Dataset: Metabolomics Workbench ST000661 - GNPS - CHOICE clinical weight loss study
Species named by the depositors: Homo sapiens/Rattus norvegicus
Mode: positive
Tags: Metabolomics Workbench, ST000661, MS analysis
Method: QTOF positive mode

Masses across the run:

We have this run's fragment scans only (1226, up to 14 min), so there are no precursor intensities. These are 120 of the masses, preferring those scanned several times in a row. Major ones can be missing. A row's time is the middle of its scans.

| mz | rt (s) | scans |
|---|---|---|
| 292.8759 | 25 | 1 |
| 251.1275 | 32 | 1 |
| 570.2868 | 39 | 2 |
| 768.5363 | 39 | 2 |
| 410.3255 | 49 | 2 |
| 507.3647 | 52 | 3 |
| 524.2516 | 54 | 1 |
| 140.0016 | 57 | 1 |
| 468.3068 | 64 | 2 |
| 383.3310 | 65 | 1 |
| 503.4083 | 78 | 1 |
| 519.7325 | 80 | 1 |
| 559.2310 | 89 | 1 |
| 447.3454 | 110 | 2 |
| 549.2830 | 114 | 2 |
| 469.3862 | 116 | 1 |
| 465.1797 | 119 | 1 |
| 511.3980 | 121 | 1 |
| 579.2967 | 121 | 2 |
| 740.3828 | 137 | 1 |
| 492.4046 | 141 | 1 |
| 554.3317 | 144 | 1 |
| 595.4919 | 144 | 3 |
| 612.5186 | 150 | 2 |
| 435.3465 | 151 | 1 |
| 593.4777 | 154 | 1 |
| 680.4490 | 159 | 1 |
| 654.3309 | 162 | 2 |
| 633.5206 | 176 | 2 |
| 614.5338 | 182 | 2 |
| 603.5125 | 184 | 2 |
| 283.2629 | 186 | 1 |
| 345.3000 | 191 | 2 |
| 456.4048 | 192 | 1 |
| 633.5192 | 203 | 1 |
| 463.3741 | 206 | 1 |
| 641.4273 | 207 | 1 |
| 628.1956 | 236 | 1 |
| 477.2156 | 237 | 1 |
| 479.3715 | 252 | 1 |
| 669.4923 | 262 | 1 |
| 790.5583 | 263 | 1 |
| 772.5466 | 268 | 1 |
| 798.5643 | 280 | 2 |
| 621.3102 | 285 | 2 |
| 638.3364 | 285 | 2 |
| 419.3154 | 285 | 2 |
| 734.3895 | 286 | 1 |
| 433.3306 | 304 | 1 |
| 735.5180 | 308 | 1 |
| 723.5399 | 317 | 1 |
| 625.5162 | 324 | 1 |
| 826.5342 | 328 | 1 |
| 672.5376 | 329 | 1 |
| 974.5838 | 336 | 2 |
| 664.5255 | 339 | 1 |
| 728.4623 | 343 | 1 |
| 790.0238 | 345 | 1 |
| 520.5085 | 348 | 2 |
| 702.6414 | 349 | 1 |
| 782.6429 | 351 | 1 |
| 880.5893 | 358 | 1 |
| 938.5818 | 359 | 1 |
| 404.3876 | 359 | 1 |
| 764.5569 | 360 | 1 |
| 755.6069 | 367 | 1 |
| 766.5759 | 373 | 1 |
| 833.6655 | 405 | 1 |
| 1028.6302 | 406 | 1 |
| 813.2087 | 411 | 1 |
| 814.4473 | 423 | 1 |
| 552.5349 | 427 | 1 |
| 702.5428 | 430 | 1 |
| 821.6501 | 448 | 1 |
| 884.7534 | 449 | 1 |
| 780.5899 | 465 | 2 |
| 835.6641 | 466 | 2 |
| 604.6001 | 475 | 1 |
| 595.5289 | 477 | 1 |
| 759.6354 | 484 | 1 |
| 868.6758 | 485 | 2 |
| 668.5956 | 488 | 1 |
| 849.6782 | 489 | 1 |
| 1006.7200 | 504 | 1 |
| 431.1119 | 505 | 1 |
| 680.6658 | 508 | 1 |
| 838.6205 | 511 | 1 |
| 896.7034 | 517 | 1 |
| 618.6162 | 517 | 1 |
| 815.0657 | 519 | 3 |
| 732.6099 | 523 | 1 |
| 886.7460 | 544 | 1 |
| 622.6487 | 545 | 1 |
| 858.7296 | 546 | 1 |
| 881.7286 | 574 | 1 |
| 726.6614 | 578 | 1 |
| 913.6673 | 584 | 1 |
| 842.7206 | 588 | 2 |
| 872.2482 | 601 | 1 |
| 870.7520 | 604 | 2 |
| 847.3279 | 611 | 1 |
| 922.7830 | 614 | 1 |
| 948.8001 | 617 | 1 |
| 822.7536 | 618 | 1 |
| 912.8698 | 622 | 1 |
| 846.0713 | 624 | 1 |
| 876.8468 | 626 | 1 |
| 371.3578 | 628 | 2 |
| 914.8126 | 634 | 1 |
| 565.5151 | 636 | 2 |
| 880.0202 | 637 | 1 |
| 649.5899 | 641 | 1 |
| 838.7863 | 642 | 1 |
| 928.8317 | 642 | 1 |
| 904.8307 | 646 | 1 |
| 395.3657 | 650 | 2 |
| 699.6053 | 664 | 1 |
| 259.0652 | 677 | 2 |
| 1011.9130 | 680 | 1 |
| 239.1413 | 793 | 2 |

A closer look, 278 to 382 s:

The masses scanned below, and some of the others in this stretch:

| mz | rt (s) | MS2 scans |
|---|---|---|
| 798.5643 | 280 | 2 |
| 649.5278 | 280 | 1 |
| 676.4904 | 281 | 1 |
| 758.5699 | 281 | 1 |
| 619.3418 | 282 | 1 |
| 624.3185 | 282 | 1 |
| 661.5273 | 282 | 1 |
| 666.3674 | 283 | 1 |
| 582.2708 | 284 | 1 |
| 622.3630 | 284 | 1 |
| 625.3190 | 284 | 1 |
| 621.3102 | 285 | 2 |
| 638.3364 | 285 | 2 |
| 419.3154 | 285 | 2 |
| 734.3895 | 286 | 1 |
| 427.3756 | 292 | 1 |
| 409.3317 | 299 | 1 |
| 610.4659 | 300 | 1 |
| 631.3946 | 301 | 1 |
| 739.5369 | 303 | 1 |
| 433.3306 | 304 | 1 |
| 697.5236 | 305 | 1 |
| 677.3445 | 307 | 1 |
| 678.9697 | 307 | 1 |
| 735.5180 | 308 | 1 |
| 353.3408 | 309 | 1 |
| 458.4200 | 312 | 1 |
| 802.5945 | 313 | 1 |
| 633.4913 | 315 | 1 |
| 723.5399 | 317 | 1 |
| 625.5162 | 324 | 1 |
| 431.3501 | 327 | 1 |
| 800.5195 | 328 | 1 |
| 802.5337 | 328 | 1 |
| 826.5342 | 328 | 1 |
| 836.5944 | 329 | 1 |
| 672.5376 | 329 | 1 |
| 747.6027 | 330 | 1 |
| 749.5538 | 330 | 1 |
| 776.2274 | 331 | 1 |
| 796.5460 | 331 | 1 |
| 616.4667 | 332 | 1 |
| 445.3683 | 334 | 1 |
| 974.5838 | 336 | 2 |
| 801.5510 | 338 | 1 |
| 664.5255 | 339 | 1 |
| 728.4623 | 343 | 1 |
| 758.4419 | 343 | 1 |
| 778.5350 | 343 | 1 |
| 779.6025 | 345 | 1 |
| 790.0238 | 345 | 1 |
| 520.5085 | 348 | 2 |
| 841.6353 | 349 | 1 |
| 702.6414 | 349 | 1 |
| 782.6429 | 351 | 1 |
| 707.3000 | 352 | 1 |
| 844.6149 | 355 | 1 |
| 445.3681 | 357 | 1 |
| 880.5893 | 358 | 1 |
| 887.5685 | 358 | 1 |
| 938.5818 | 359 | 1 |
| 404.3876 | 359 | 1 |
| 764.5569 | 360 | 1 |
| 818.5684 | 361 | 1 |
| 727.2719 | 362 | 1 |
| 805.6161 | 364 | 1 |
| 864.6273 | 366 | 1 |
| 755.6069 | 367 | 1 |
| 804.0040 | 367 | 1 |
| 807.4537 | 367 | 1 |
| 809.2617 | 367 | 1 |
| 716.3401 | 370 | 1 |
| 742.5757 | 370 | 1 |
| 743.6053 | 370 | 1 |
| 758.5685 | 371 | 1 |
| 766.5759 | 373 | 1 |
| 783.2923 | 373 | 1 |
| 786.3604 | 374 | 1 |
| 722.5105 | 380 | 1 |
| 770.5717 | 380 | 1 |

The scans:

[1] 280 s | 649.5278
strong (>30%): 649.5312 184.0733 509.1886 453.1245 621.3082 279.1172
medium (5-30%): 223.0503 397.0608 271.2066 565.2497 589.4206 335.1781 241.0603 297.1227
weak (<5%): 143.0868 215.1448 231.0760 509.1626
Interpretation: Level 3: SM 30:0;O2 | C35H73N2O6P | [M+H]+.
Peak formulas, by exact mass:
  184.0733 C5H15NO4P+
  271.2066 C19H27O+
  649.5312 C35H74N2O6P+ precursor

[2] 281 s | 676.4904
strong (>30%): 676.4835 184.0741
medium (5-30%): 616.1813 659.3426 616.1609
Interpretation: Fragments are those of a phosphatidylcholine. Mass fits PC 28:1, C36H70NO8P, as [M+H]+.
Peak formulas, by exact mass:
  184.0741 C5H15NO4P+

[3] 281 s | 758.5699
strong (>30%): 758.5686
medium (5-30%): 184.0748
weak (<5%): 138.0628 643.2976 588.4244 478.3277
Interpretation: Fragments are those of a phosphatidylcholine. Mass fits PC 34:2, C42H80NO8P, as [M+H]+.
Peak formulas, by exact mass:
  184.0748 C12H10NO+
  478.3277 C24H49NO6P+
  758.5686 C42H81NO8P+ precursor

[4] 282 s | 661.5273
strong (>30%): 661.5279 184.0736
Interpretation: C36H74N2O6P+; most likely C36H73N2O6P as [M+H]+. No structure assigned. Likely class: Sphingolipids.
Peak formulas, by exact mass:
  184.0736 C5H15NO4P+
  661.5279 C36H74N2O6P+ precursor

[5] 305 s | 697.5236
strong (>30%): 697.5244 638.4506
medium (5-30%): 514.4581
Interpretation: [M+Na]+ of SM 32:1;O2, C37H75N2O6P.
Peak formulas, by exact mass:
  514.4581 C32H61NNaO2+
  638.4506 C34H66NNaO6P+
  697.5244 C37H75N2NaO6P+ precursor

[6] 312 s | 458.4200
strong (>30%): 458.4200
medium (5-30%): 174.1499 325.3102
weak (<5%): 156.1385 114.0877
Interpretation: C27H56NO4+; most likely C27H55NO4 as [M+H]+. No structure assigned. Likely class: Fatty Acyls.
Peak formulas, by exact mass:
  156.1385 C9H18NO+
  174.1499 C9H20NO2+
  325.3102 C21H41O2+
  458.4200 C27H56NO4+ precursor
Candidates for C27H55NO4 [M+H]+, with the chance of each:
  10% CCCCCCCCCCCCCCCCCC(=O)OC(C)CN(CC(C)O)CC(C)O (in silico)
  90% not listed

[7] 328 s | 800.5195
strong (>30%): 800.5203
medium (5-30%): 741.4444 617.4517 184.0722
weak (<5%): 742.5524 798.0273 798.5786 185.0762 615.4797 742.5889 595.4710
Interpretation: Tentatively the lipid PC 36:6 (C44H76NO8P, [M+Na]+).
Peak formulas, by exact mass:
  741.4444 C41H67NaO8P+
  800.5203 C44H76NNaO8P+ precursor

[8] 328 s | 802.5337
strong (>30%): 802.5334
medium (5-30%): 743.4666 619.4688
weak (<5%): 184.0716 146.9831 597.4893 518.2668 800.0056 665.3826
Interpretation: Likely the lipid PC 36:5 (C44H78NO8P, [M+Na]+).
Peak formulas, by exact mass:
  518.2668 C26H42NNaO6P+
  597.4893 C39H65O4+
  743.4666 C41H69NaO8P+
  802.5334 C44H78NNaO8P+ precursor

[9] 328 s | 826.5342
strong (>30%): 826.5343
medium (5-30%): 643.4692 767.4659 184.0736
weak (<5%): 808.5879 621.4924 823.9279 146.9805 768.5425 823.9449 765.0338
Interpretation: C46H78NNaO8P+; most likely C46H78NO8P as [M+Na]+. No structure assigned.
Peak formulas, by exact mass:
  767.4659 C43H69NaO8P+
  826.5343 C46H78NNaO8P+ precursor

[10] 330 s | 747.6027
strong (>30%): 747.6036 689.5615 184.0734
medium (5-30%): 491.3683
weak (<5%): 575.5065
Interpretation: Tentatively the lipid SM 36:1;O3 (C41H83N2O7P, [M+H]+). This scan alone may not settle the call.
Peak formulas, by exact mass:
  184.0734 C5H15NO4P+
  689.5615 C38H78N2O6P+
  747.6036 C41H84N2O7P+ precursor

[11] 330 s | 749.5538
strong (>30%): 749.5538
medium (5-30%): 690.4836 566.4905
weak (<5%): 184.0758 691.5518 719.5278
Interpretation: C41H79N2NaO6P+; most likely C41H79N2O6P as [M+Na]+. No structure assigned.
Peak formulas, by exact mass:
  184.0758 C12H10NO+
  690.4836 C38H70NNaO6P+
  749.5538 C41H79N2NaO6P+ precursor

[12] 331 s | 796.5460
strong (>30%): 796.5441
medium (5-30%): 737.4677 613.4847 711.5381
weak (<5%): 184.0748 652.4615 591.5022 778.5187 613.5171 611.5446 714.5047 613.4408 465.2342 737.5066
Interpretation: The ion is C42H80NNaO9P+.

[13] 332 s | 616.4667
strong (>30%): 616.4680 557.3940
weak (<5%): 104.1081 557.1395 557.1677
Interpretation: Likely the lipid LPC O-24:0 (C32H68NO6P, [M+Na]+).
Peak formulas, by exact mass:
  557.3940 C29H59NaO6P+
  616.4680 C32H68NNaO6P+ precursor

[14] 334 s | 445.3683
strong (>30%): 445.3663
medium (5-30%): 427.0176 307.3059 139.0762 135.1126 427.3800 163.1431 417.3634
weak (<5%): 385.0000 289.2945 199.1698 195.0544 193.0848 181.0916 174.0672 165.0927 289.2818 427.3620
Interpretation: The ion is C29H49O3+. This scan alone may not settle the call.

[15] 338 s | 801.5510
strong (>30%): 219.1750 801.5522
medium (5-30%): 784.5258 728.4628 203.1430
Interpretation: [M+NH4]+ of C48H69N3O6; best candidate, uncertain: Irganox 3114, CC(C)(C)c1cc(Cn2c(=O)n(Cc3cc(C(C)(C)C)c(O)c(C(C)(C)C)c3)c(=O)n(Cc3cc(C(C)(C)C)c(O)c(C(C)(C)C)c3)c2=O)cc(C(C)(C)C)c1O. Likely class: Benzene and substituted derivatives.
Peak formulas, by exact mass:
  203.1430 C14H19O+
  219.1750 C15H23O+
  728.4628 C44H62N3O6+
  784.5258 C48H70N3O6+
  801.5522 C48H73N4O6+ precursor
Candidates for C48H69N3O6 [M+NH4]+, with the chance of each:
  66% Irganox 3114, CC(C)(C)c1cc(Cn2c(=O)n(Cc3cc(C(C)(C)C)c(O)c(C(C)(C)C)c3)c(=O)n(Cc3cc(C(C)(C)C)c(O)c(C(C)(C)C)c3)c2=O)cc(C(C)(C)C)c1O
  34% not listed

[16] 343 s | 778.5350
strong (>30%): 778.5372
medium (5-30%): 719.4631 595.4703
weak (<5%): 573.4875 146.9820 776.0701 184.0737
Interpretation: Ion formula probably C42H78NNaO8P+. Likely class: Glycerophospholipids.
Peak formulas, by exact mass:
  146.9820 C2H5NaO4P+
  719.4631 C39H69NaO8P+
  778.5372 C42H78NNaO8P+ precursor

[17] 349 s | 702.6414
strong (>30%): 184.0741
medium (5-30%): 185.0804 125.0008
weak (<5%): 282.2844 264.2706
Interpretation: Tentative formulas, best first: C45H84NO4+ 0.16.

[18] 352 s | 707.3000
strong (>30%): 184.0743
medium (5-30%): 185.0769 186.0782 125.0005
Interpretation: Not annotated.

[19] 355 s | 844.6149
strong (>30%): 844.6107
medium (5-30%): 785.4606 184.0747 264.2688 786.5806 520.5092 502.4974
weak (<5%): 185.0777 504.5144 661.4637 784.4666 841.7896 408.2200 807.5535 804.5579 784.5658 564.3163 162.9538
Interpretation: [M+H]+ of PC O-42:8, C50H86NO7P (rule-based lipid annotation).
Peak formulas, by exact mass:
  264.2688 C18H34N+
  502.4974 C34H64NO+
  504.5144 C34H66NO+
  520.5092 C34H66NO2+
  784.5658 C47H79NO6P+
  786.5806 C47H81NO6P+

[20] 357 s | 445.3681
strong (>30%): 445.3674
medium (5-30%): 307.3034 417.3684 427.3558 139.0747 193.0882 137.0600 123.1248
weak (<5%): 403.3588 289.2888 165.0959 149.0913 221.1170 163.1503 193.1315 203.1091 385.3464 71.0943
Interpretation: The ion is C29H49O3+. This scan alone may not settle the call.

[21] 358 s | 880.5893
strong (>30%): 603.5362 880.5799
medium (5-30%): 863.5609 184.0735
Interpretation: [M+NH4]+ of PI 36:2, C45H83O13P (rule-based lipid annotation).
Peak formulas, by exact mass:
  603.5362 C39H71O4+
  863.5609 C45H84O13P+

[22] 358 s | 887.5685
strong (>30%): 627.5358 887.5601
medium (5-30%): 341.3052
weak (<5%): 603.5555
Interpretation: Tentatively the lipid PI 38:4 (C47H83O13P, [M+H]+).
Peak formulas, by exact mass:
  341.3052 C21H41O3+
  603.5555 C36H75O6+
  627.5358 C41H71O4+
  887.5601 C47H84O13P+ precursor

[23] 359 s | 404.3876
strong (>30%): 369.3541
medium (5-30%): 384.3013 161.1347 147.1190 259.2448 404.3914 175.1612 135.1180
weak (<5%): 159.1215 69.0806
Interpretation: The ion is C27H50NO+. This scan alone may not settle the call.

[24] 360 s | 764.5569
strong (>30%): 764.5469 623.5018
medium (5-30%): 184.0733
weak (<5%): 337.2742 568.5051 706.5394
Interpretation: Tentatively the lipid PC O-36:6 (C44H78NO7P, [M+H]+). This scan alone may not settle the call.
Peak formulas, by exact mass:
  184.0733 C5H15NO4P+
  337.2742 C21H37O3+

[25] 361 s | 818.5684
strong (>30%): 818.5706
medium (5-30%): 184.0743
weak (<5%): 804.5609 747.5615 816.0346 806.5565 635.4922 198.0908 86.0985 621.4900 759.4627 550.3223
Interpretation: The ion is C47H81NO8P+. Likely class: Glycerophospholipids.
Peak formulas, by exact mass:
  184.0743 C5H15NO4P+
  198.0908 C13H12NO+
  621.4900 C41H65O4+
  818.5706 C47H81NO8P+ precursor

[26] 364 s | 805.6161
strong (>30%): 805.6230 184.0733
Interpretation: C47H86N2O6P+; most likely C47H85N2O6P as [M+H]+. No structure assigned. This scan alone may not settle the call.
Peak formulas, by exact mass:
  184.0733 C5H15NO4P+
  805.6230 C47H86N2O6P+ precursor

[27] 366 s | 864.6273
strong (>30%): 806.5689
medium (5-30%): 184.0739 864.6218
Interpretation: Ion formula probably C46H88NO13+. What was isolated is the M+2 isotope of that ion.

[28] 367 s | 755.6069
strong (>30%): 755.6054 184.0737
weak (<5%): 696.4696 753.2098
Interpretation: [M+H]+ of SM 38:3;O2, C43H83N2O6P.
Peak formulas, by exact mass:
  184.0737 C5H15NO4P+
  755.6054 C43H84N2O6P+ precursor

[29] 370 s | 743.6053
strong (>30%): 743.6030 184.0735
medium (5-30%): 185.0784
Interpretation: Likely the lipid SM 37:2;O2 (C42H83N2O6P, [M+H]+). This scan alone may not settle the call.
Peak formulas, by exact mass:
  184.0735 C5H15NO4P+
  743.6030 C42H84N2O6P+ precursor

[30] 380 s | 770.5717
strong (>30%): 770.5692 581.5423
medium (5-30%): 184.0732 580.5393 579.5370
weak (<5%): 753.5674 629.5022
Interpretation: Ion formula probably C43H81NO8P+. This scan alone may not settle the call.
Peak formulas, by exact mass:
  184.0732 C5H15NO4P+
  579.5370 C37H71O4+
  770.5692 C43H81NO8P+ precursor

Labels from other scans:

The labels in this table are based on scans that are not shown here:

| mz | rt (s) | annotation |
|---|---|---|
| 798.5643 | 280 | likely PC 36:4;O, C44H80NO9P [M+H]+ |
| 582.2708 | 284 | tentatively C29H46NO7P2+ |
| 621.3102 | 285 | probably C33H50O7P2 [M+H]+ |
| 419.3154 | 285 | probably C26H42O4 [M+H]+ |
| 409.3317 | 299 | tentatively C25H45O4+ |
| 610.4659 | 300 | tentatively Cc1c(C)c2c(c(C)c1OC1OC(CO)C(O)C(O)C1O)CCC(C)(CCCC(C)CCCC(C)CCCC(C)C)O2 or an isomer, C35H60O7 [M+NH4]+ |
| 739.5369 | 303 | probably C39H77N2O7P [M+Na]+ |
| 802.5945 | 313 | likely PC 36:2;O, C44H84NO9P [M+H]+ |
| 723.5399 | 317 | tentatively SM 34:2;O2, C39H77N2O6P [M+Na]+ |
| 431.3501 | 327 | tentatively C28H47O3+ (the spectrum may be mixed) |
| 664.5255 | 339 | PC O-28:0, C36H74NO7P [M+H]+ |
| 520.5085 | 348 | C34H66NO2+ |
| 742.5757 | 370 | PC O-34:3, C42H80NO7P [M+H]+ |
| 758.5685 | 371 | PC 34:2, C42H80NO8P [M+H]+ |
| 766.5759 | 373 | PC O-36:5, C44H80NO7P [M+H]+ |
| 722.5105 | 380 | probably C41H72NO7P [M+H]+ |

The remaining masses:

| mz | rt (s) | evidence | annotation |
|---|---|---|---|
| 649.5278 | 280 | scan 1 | SM 30:0;O2, C35H73N2O6P [M+H]+ |
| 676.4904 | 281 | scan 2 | PC 28:1, C36H70NO8P [M+H]+ |
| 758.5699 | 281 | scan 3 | PC 34:2, C42H80NO8P [M+H]+ |
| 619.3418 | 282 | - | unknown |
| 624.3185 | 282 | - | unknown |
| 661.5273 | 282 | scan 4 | probably C36H73N2O6P [M+H]+ |
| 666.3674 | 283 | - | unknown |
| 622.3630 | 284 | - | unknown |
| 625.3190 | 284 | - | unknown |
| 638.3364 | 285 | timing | probably [M+NH4]+ of the molecule that gives 621.3102 (C33H50O7P2) |
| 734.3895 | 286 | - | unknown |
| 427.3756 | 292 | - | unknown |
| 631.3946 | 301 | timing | probably [M+K]+ of the molecule that gives 610.4659 (C35H60O7) |
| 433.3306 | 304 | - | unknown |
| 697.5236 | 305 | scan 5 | SM 32:1;O2, C37H75N2O6P [M+Na]+ |
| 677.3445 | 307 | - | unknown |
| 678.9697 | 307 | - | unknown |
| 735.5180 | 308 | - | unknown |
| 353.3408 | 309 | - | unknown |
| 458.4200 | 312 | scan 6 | probably C27H55NO4 [M+H]+ |
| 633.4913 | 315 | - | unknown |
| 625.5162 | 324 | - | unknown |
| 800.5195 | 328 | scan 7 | tentatively PC 36:6, C44H76NO8P [M+Na]+ |
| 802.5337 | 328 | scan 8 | likely PC 36:5, C44H78NO8P [M+Na]+ |
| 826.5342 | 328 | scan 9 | probably C46H78NO8P [M+Na]+ |
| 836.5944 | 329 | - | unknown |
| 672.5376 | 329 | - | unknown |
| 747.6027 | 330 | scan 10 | tentatively SM 36:1;O3, C41H83N2O7P [M+H]+ |
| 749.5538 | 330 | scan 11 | probably C41H79N2O6P [M+Na]+ |
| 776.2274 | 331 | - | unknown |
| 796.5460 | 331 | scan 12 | probably C42H80NNaO9P+ |
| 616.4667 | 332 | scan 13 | likely LPC O-24:0, C32H68NO6P [M+Na]+ |
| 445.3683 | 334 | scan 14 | probably C29H49O3+ |
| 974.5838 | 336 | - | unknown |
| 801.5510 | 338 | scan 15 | tentatively Irganox 3114, C48H69N3O6 [M+NH4]+, usually a lab contaminant |
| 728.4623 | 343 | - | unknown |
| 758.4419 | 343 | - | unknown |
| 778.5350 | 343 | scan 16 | tentatively C42H78NNaO8P+ |
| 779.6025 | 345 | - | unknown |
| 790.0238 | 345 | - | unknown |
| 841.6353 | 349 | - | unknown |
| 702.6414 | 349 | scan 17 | unknown |
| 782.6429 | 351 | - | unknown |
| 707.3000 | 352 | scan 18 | unknown |
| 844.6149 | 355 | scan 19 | PC O-42:8, C50H86NO7P [M+H]+ |
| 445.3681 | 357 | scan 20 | probably C29H49O3+ |
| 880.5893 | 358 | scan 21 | PI 36:2, C45H83O13P [M+NH4]+ |
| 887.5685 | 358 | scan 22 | tentatively PI 38:4, C47H83O13P [M+H]+ |
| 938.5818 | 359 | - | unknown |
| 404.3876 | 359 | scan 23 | probably C27H50NO+ |
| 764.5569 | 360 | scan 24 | tentatively PC O-36:6, C44H78NO7P [M+H]+ |
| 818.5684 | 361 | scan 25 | C47H81NO8P+ |
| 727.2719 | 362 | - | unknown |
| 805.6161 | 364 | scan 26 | probably C47H85N2O6P [M+H]+ |
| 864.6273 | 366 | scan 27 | perhaps an isotope peak of C46H88NO13+ |
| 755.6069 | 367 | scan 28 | SM 38:3;O2, C43H83N2O6P [M+H]+ |
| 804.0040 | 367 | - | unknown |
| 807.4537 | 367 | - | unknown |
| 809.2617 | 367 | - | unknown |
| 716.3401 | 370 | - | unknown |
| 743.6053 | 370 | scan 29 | likely SM 37:2;O2, C42H83N2O6P [M+H]+ |
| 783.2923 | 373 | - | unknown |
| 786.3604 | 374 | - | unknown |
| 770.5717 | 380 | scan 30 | tentatively C43H81NO8P+ |

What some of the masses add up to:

- At 285 s, 2 masses probably come from one molecule, C33H50O7P2: 621.3102 [M+H]+ and 638.3364 [M+NH4]+.
- At 300 s, 2 masses probably come from one molecule, tentatively Cc1c(C)c2c(c(C)c1OC1OC(CO)C(O)C(O)C1O)CCC(C)(CCCC(C)CCCC(C)CCCC(C)C)O2 or an isomer (C35H60O7): 610.4659 [M+NH4]+ and 631.3946 [M+K]+.